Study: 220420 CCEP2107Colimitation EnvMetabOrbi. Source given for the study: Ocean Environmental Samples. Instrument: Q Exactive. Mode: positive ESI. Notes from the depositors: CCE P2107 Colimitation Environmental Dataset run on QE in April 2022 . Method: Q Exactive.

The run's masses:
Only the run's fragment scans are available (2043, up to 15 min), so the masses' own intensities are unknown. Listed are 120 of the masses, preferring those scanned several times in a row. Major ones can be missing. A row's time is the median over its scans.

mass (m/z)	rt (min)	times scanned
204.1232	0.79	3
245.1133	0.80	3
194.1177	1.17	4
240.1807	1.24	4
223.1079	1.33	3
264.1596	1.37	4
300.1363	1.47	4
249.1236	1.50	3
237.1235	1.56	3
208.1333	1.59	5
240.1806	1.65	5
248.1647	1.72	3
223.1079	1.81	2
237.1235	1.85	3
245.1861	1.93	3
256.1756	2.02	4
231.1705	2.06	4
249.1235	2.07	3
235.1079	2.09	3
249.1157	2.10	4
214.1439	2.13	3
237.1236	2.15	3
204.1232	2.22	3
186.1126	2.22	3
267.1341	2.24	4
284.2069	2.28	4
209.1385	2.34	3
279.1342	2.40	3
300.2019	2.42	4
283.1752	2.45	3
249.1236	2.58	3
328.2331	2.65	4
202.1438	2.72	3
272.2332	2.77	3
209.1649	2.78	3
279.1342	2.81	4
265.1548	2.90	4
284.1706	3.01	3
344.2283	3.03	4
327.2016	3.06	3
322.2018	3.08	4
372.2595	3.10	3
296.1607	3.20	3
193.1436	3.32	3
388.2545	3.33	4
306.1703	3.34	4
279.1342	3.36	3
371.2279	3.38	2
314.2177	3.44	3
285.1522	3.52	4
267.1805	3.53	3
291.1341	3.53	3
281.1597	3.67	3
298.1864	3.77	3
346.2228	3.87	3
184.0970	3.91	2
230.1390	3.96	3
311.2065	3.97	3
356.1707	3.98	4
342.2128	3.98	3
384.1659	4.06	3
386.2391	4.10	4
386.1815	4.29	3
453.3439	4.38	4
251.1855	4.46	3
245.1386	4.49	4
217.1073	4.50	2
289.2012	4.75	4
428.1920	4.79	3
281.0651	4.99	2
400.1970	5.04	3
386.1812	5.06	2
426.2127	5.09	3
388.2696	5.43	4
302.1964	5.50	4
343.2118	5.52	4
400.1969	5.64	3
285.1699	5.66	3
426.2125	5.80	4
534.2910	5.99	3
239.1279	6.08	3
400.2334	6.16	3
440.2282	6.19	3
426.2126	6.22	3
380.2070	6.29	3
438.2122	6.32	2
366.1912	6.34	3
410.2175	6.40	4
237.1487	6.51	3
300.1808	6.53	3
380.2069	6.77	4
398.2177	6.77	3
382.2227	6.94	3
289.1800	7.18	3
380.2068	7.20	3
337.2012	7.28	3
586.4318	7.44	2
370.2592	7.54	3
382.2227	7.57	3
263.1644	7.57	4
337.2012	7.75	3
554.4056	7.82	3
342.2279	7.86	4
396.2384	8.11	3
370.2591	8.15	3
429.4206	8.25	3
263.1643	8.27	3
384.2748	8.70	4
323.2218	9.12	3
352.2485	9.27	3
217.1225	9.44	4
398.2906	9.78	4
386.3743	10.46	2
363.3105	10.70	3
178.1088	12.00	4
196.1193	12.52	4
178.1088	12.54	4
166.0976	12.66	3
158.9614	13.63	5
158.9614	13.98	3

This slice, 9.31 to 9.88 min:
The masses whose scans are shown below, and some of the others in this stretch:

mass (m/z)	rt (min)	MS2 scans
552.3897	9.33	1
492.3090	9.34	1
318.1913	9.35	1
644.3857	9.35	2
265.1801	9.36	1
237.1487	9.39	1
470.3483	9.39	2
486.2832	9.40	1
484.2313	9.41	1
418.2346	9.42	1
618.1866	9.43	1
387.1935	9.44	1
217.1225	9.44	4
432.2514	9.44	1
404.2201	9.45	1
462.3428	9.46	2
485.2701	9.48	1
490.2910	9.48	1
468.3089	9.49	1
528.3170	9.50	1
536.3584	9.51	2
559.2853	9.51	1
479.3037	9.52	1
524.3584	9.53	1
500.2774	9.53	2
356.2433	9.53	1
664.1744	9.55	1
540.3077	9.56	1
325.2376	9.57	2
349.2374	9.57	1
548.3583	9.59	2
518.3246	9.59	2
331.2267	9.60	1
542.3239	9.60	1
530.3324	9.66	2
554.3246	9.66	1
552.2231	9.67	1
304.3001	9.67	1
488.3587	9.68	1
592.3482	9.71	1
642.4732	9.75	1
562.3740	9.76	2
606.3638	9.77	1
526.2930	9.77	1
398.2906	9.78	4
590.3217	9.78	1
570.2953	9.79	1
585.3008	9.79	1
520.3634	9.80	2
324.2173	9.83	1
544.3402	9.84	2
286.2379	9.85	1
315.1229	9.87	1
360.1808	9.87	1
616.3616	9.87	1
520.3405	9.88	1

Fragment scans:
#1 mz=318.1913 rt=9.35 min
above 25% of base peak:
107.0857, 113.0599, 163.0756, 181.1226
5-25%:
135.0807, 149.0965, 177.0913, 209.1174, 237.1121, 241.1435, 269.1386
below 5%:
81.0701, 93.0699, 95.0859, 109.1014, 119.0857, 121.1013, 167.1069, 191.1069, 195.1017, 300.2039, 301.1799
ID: Likely formula C15H24O6 ([M+NH4]+, ion C15H28NO6+). (p = 0.95).
Peak assignments:
- m/z 107.0857 C8H11+
- m/z 113.0599 C6H9O2+
- m/z 135.0807 C9H11O+
- m/z 149.0965 C10H13O+
- m/z 163.0756 C10H11O2+
- m/z 167.1069 C10H15O2+
- m/z 181.1226 C11H17O2+
- m/z 191.1069 C12H15O2+
- m/z 209.1174 C12H17O3+
- m/z 237.1121 C13H17O4+
- m/z 241.1435 C13H21O4+ (loss of C2H7NO2)
- m/z 269.1386 C14H21O5+

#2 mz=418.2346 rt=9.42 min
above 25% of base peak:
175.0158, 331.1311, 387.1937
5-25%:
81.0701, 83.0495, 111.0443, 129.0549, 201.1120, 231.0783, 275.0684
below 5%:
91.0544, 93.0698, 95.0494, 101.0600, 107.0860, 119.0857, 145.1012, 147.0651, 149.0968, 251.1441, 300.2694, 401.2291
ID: Precursor loses CH5N to 387.1937. Low-mass fragments fit 129.0549 C6H9O3+, 111.0443 C6H7O2+, 83.0495 C5H7O+, 81.0701 C6H9+. Candidate ion formulas, none certain: C20H37NO6P+, score 0.20.

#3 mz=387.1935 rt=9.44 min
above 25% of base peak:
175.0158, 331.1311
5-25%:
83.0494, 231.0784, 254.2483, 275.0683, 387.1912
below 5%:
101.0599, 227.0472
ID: Precursor loses C4H8 to 331.1311. Low-mass fragments fit 83.0494 C5H7O+. Candidate ion formulas, none certain: C19H32O6P+, score 0.40.

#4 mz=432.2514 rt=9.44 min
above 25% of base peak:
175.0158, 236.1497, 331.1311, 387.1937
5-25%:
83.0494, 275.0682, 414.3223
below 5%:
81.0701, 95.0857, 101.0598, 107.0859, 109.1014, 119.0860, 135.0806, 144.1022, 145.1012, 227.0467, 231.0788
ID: Precursor loses C2H7N to 387.1937. Low-mass fragments fit 83.0494 C5H7O+. Candidate ion formulas, none certain: C21H39NO6P+, score 0.36.

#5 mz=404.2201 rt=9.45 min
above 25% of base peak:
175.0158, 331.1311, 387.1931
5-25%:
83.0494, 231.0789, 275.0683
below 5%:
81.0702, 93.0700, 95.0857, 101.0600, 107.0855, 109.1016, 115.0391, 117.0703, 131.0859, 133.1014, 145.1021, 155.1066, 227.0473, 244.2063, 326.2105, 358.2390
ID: Likely metal adduct ion. (p = 0.57)

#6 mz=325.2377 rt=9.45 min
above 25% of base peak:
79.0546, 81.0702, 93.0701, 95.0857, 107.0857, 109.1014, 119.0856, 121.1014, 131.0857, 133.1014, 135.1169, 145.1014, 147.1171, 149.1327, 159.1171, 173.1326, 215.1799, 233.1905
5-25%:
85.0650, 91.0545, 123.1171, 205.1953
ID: Likely the lipid MG 16:3 (C19H32O4, [M+H]+). (p = 0.87).
Peak assignments:
- m/z 79.0546 C6H7+
- m/z 81.0702 C6H9+
- m/z 85.0650 C5H9O+
- m/z 91.0545 C7H7+
- m/z 93.0701 C7H9+
- m/z 95.0857 C7H11+
- m/z 107.0857 C8H11+
- m/z 109.1014 C8H13+
- m/z 119.0856 C9H11+
- m/z 123.1171 C9H15+
- m/z 131.0857 C10H11+
- m/z 135.1169 C10H15+
- m/z 145.1014 C11H13+
- m/z 147.1171 C11H15+
- m/z 149.1327 C11H17+
- m/z 159.1171 C12H15+
- m/z 173.1326 C13H17+
- m/z 205.1953 C15H25+
- m/z 215.1799 C16H23+
- m/z 233.1905 C16H25O+ (loss of C3H8O3)

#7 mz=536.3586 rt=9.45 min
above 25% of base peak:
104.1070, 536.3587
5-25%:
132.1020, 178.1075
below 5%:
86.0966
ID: [M+H]+ of C30H49NO7; probably LDGCC 20:5, CCC=CCC=CCC=CCC=CCC=CCCCC(=O)OCC(O)COC(OCC[N+](C)(C)C)C(=O)[O-] or a near isomer. A better scan would help confirm this. (p = 0.77).
Peak assignments:
- m/z 86.0966 C5H12N+
- m/z 104.1070 C5H14NO+
- m/z 132.1020 C6H14NO2+
- m/z 178.1075 C7H16NO4+
- m/z 536.3587 C30H50NO7+ precursor
Possible structures for C30H49NO7 [M+H]+ (probability):
- LDGCC 20:5, CCC=CCC=CCC=CCC=CCC=CCCCC(=O)OCC(O)COC(OCC[N+](C)(C)C)C(=O)[O-], p=0.23
- not listed, p=0.77

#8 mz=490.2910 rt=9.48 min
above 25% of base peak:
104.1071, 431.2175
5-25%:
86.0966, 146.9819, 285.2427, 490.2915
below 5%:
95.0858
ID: C22H46NO7P, seen as [M+Na]+: LPC 14:0.
Peak assignments:
- m/z 86.0966 C5H12N+
- m/z 104.1071 C5H14NO+
- m/z 146.9819 C2H5NaO4P+
- m/z 285.2427 C17H33O3+
- m/z 431.2175 C19H37NaO7P+ (loss of C3H9N)
- m/z 490.2915 C22H46NNaO7P+ precursor

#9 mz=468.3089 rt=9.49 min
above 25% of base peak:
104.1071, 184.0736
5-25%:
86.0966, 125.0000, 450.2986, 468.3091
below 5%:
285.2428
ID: Appears at about the same time as scan 8, and together they fit one molecule, C22H46NO7P, as [M+Na]+ there and [M+H]+ here. lysophosphatidylcholine; LPC 14:0; C22H46NO7P; [M+H]+.
Peak assignments:
- m/z 86.0966 C5H12N+
- m/z 104.1071 C5H14NO+
- m/z 125.0000 C2H6O4P+
- m/z 184.0736 C5H15NO4P+
- m/z 450.2986 C22H45NO6P+ (loss of H2O)
- m/z 468.3091 C22H47NO7P+ precursor

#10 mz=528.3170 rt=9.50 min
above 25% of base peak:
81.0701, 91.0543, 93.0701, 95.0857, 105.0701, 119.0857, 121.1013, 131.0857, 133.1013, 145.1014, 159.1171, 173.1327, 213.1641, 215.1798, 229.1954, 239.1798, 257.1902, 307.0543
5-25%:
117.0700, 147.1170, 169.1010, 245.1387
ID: Best ion formula, uncertain: C27H46NO9+. (p = 0.60).
Peak assignments:
- m/z 81.0701 C6H9+
- m/z 91.0543 C7H7+
- m/z 93.0701 C7H9+
- m/z 95.0857 C7H11+
- m/z 105.0701 C8H9+
- m/z 117.0700 C9H9+
- m/z 119.0857 C9H11+
- m/z 131.0857 C10H11+
- m/z 145.1014 C11H13+
- m/z 147.1170 C11H15+
- m/z 159.1171 C12H15+
- m/z 169.1010 C13H13+
- m/z 173.1327 C13H17+
- m/z 213.1641 C16H21+
- m/z 215.1798 C16H23+
- m/z 229.1954 C17H25+
- m/z 239.1798 C18H23+
- m/z 245.1387 C12H21O5+
- m/z 257.1902 C18H25O+

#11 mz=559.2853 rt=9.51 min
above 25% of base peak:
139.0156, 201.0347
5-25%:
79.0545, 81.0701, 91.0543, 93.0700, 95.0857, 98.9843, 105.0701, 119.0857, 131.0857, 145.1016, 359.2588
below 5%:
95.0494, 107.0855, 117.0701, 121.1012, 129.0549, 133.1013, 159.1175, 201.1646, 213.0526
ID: Best ion formula, uncertain: C28H48O7PS+. (p = 0.85).
Peak assignments:
- m/z 79.0545 C6H7+
- m/z 81.0701 C6H9+
- m/z 91.0543 C7H7+
- m/z 93.0700 C7H9+
- m/z 95.0857 C7H11+
- m/z 98.9843 H4O4P+
- m/z 105.0701 C8H9+
- m/z 107.0855 C8H11+
- m/z 117.0701 C9H9+
- m/z 119.0857 C9H11+
- m/z 131.0857 C10H11+
- m/z 139.0156 C3H8O4P+
- m/z 145.1016 C11H13+
- m/z 359.2588 C23H35O3+

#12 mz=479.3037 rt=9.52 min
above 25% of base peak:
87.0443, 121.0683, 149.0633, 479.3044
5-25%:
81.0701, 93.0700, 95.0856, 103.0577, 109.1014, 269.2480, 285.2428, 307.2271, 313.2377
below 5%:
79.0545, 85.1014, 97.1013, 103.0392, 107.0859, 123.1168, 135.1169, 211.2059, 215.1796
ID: Candidate ion formulas, none certain: C24H47O7S+, score 0.77. The first would be C24H46O7S as [M+H]+. Under C24H47O7S+: fragment formulas: 313.2377 C18H33O4+, 285.2428 C17H33O3+, 269.2480 C17H33O2+, 215.1796 C16H23+, 211.2059 C14H27O+, 149.0633 C6H13O2S+, 135.1169 C10H15+, 123.1168 C9H15+, 121.0683 C5H13OS+, 109.1014 C8H13+, 107.0859 C8H11+, 103.0577 C5H11S+, 103.0392 C4H7O3+, 97.1013 C7H13+, 95.0856 C7H11+, 93.0700 C7H9+, 87.0443 C4H7O2+, 85.1014 C6H13+, 81.0701 C6H9+, 79.0545 C6H7+.

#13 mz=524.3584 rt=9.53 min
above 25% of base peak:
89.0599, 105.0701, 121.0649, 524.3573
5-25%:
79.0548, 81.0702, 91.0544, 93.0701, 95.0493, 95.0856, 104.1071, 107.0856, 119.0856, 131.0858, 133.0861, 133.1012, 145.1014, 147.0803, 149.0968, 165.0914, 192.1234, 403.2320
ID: Best ion formula, uncertain: C29H50NO7+. (p = 0.84).
Peak assignments:
- m/z 79.0548 C6H7+
- m/z 81.0702 C6H9+
- m/z 91.0544 C7H7+
- m/z 93.0701 C7H9+
- m/z 95.0493 C6H7O+
- m/z 95.0856 C7H11+
- m/z 104.1071 C5H14NO+
- m/z 105.0701 C8H9+
- m/z 107.0856 C8H11+
- m/z 119.0856 C9H11+
- m/z 121.0649 C8H9O+
- m/z 131.0858 C10H11+
- m/z 145.1014 C11H13+
- m/z 147.0803 C10H11O+
- m/z 149.0968 C10H13O+
- m/z 165.0914 C10H13O2+
- m/z 192.1234 C8H18NO4+
- m/z 524.3573 C29H50NO7+ precursor

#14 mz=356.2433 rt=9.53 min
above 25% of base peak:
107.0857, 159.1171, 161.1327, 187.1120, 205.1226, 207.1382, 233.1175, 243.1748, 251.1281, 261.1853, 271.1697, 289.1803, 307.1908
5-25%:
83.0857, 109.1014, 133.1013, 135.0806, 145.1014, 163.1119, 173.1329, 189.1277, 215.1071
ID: Likely calcium adduct ion: CaC14H37N4O2Na+. (p = 0.50)

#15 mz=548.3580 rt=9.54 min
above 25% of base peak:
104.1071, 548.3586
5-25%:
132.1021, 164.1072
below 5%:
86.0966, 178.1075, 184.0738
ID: Best ion formula, uncertain: C31H50NO7+. Another ion of the same compound would help confirm this. (p = 0.62).
Peak assignments:
- m/z 86.0966 C5H12N+
- m/z 104.1071 C5H14NO+
- m/z 132.1021 C6H14NO2+
- m/z 164.1072 C10H14NO+
- m/z 178.1075 C7H16NO4+
- m/z 548.3586 C31H50NO7+ precursor

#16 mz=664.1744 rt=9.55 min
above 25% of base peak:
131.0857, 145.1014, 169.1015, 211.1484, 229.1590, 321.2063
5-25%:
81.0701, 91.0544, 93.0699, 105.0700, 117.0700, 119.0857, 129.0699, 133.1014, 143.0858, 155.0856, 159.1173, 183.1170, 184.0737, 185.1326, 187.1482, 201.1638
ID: Low-mass fragments fit 169.1015 C13H13+, 159.1173 C12H15+, 155.0856 C12H11+, 145.1014 C11H13+, 143.0858 C11H11+, 131.0857 C10H11+, 129.0699 C10H9+, 119.0857 C9H11+, 117.0700 C9H9+, 105.0700 C8H9+, 93.0699 C7H9+, 91.0544 C7H7+, 81.0701 C6H9+. Candidate ion formulas, none certain: C26H34NO19+, score 0.36.

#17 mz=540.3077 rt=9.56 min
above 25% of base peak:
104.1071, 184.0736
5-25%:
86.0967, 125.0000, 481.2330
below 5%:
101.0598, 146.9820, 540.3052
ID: Best ion formula, uncertain: C26H48NNaO7P+. (p = 0.63).
Peak assignments:
- m/z 86.0967 C5H12N+
- m/z 104.1071 C5H14NO+
- m/z 481.2330 C23H39NaO7P+ (loss of C3H9N)
- m/z 540.3052 C26H48NNaO7P+ precursor

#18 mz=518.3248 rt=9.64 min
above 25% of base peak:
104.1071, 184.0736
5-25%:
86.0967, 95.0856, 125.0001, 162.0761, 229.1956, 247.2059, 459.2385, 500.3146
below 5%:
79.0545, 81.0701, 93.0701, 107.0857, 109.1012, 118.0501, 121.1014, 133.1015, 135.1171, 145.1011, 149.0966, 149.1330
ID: lysophosphatidylcholine; LPC 18:3; C26H48NO7P; [M+H]+.
Peak assignments:
- m/z 81.0701 C6H9+
- m/z 86.0967 C5H12N+
- m/z 93.0701 C7H9+
- m/z 95.0856 C7H11+
- m/z 104.1071 C5H14NO+
- m/z 107.0857 C8H11+
- m/z 125.0001 C2H6O4P+
- m/z 135.1171 C10H15+
- m/z 162.0761 C6H12NO4+
- m/z 184.0736 C5H15NO4P+
- m/z 229.1956 C17H25+
- m/z 247.2059 C17H27O+
- m/z 500.3146 C26H47NO6P+ (loss of H2O)

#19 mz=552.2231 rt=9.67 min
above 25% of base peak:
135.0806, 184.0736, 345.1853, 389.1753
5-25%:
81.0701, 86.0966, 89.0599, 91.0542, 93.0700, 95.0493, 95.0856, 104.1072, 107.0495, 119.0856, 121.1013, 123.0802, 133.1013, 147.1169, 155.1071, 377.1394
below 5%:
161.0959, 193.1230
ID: Candidate ion formulas, none certain: C30H34NO9+, score 0.84. Under C30H34NO9+: assigned ions: 389.1753 C25H25O4+, 377.1394 C23H21O5+, 345.1853 C24H25O2+, 193.1230 C12H17O2+, 161.0959 C11H13O+, 155.1071 C9H15O2+, 147.1169 C11H15+, 135.0806 C9H11O+, 123.0802 C8H11O+, 119.0856 C9H11+, 107.0495 C7H7O+, 104.1072 C5H14NO+, 95.0856 C7H11+, 95.0493 C6H7O+, 93.0700 C7H9+, 91.0542 C7H7+, 89.0599 C4H9O2+, 86.0966 C5H12N+, 81.0701 C6H9+.

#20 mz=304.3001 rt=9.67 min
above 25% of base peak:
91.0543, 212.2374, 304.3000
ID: [M]+ of C21H38N: Benzododecinium, CCCCCCCCCCCC[N+](C)(C)Cc1ccccc1, or an isomer much like it. (p = 0.97). Likely class: Benzene and substituted derivatives.
Peak assignments:
- m/z 91.0543 C7H7+
- m/z 212.2374 C14H30N+ (loss of C7H8)
- m/z 304.3000 C21H38N+ precursor

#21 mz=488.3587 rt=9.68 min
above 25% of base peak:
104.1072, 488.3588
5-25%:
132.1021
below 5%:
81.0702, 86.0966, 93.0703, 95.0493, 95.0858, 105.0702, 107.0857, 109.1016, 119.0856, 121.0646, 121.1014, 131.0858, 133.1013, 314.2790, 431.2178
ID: [M+H]+ of C26H49NO7; probably CCCCCCC=CCCCCCCCC(=O)OCC(O)COC(OCC[N+](C)(C)C)C(=O)[O-] or a near isomer. (p = 0.73).
Peak assignments:
- m/z 104.1072 C5H14NO+
- m/z 132.1021 C6H14NO2+
- m/z 488.3588 C26H50NO7+ precursor

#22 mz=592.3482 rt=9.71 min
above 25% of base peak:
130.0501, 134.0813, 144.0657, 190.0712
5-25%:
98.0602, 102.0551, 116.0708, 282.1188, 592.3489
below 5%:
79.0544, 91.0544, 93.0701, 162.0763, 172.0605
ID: Best ion formula, uncertain: C32H50NO9+. A better scan would help confirm this. (p = 0.81).
Peak assignments:
- m/z 98.0602 C5H8NO+
- m/z 102.0551 C4H8NO2+
- m/z 116.0708 C5H10NO2+
- m/z 130.0501 C5H8NO3+
- m/z 134.0813 C5H12NO3+
- m/z 144.0657 C6H10NO3+
- m/z 162.0763 C6H12NO4+
- m/z 190.0712 C7H12NO5+
- m/z 282.1188 C10H20NO8+
- m/z 592.3489 C32H50NO9+ precursor

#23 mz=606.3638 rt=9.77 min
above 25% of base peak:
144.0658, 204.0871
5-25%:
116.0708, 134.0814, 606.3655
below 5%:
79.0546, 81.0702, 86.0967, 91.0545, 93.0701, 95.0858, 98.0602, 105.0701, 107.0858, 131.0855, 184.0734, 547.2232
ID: Low-mass fragments fit 144.0658 C6H10NO3+, 134.0814 C5H12NO3+, 116.0708 C5H10NO2+. Candidate ion formulas, none certain: C33H52NO9+, score 0.80.

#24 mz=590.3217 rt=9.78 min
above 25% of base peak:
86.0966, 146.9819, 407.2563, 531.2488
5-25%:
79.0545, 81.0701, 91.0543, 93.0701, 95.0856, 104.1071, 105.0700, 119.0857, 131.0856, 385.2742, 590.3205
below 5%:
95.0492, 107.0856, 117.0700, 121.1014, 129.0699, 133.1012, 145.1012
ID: A weak lead: LPC 22:6, C30H50NO7P, [M+Na]+. (p = 0.60).
Peak assignments:
- m/z 79.0545 C6H7+
- m/z 81.0701 C6H9+
- m/z 86.0966 C5H12N+
- m/z 91.0543 C7H7+
- m/z 93.0701 C7H9+
- m/z 95.0856 C7H11+
- m/z 104.1071 C5H14NO+
- m/z 105.0700 C8H9+
- m/z 107.0856 C8H11+
- m/z 117.0700 C9H9+
- m/z 119.0857 C9H11+
- m/z 131.0856 C10H11+
- m/z 146.9819 C2H5NaO4P+
- m/z 385.2742 C25H37O3+
- m/z 531.2488 C27H41NaO7P+ (loss of C3H9N)
- m/z 590.3205 C30H50NNaO7P+ precursor

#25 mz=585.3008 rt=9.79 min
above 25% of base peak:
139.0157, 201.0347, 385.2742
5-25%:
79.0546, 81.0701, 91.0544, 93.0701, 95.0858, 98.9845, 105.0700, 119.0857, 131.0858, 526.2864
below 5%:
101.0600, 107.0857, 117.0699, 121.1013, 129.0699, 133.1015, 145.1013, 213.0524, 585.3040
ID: Low-mass fragments fit 131.0858 C10H11+, 119.0857 C9H11+, 105.0700 C8H9+, 95.0858 C7H11+, 93.0701 C7H9+, 91.0544 C7H7+, 81.0701 C6H9+, 79.0546 C6H7+.

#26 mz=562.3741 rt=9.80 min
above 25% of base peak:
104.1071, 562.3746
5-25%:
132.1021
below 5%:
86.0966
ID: Tentatively LDGCC 22:6, CCC=CCC=CCC=CCC=CCC=CCC=CCCC(=O)OCC(O)COC(OCC[N+](C)(C)C)C(=O)[O-] or a related isomer (C32H51NO7, [M+H]+). (p = 0.67). Likely class: Glycerolipids.
Peak assignments:
- m/z 104.1071 C5H14NO+
- m/z 132.1021 C6H14NO2+
- m/z 562.3746 C32H52NO7+ precursor

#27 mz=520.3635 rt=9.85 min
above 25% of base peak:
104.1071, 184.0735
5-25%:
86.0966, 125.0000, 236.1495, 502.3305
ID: Candidate ion formulas, none certain: C30H50NO6+, score 0.89. Under C30H50NO6+: peaks explained: 236.1495 C10H22NO5+, 104.1071 C5H14NO+, 86.0966 C5H12N+.

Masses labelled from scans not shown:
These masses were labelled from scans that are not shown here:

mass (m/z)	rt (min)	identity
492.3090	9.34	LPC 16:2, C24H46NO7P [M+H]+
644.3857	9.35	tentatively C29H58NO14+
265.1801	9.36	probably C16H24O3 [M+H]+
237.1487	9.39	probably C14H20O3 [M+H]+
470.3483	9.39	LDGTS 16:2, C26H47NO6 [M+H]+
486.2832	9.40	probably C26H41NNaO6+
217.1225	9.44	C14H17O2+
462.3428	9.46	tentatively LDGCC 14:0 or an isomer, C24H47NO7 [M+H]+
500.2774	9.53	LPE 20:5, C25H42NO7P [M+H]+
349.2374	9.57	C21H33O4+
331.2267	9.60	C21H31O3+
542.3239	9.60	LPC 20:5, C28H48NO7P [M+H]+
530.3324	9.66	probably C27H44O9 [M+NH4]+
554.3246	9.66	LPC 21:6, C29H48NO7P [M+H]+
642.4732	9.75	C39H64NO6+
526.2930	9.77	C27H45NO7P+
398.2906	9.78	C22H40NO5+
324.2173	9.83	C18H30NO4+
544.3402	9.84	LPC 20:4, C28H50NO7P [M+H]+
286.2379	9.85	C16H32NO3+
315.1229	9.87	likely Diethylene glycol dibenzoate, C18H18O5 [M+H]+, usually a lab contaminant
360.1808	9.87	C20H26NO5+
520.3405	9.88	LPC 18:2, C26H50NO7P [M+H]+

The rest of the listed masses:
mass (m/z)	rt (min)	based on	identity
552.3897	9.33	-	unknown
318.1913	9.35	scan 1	probably C15H24O6 [M+NH4]+
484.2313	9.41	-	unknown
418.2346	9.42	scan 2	unknown
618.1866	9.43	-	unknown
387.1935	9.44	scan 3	unknown
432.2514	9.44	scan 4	unknown
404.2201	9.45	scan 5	probably a metal adduct ion
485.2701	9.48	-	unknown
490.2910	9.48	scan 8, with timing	probably [M+Na]+ of the molecule that gives 468.3089 (LPC 14:0)
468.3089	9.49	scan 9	LPC 14:0, C22H46NO7P [M+H]+
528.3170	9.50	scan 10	tentatively C27H46NO9+
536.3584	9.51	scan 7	likely LDGCC 20:5 or an isomer, C30H49NO7 [M+H]+
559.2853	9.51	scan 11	tentatively C28H48O7PS+
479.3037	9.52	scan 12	unknown
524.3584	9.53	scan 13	tentatively C29H50NO7+
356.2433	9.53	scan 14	probably a calcium adduct ion
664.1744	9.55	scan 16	unknown
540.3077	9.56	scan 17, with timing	probably [M+Na]+ of the molecule that gives 518.3246 (LPC 18:3)
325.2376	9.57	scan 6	likely MG 16:3, C19H32O4 [M+H]+
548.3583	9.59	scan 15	tentatively C31H50NO7+
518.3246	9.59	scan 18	LPC 18:3, C26H48NO7P [M+H]+
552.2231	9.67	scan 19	unknown
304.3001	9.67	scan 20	Benzododecinium or an isomer, C21H38N [M]+, usually a lab contaminant
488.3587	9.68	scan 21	likely CCCCCCC=CCCCCCCCC(=O)OCC(O)COC(OCC[N+](C)(C)C)C(=O)[O-] or an isomer, C26H49NO7 [M+H]+
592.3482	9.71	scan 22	tentatively C32H50NO9+
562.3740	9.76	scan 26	tentatively LDGCC 22:6 or an isomer, C32H51NO7 [M+H]+
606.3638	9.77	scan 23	unknown
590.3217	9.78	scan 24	tentatively LPC 22:6, C30H50NO7P [M+Na]+
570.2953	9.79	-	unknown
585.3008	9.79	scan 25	unknown
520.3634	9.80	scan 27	unknown
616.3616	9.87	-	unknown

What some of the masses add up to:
- At 9.49 min, 2 masses probably come from one molecule, LPC 14:0 (C22H46NO7P): 468.3089 [M+H]+ and 490.2910 [M+Na]+.
- At 9.59 min, 2 masses probably come from one molecule, LPC 18:3 (C26H48NO7P): 518.3246 [M+H]+ and 540.3077 [M+Na]+.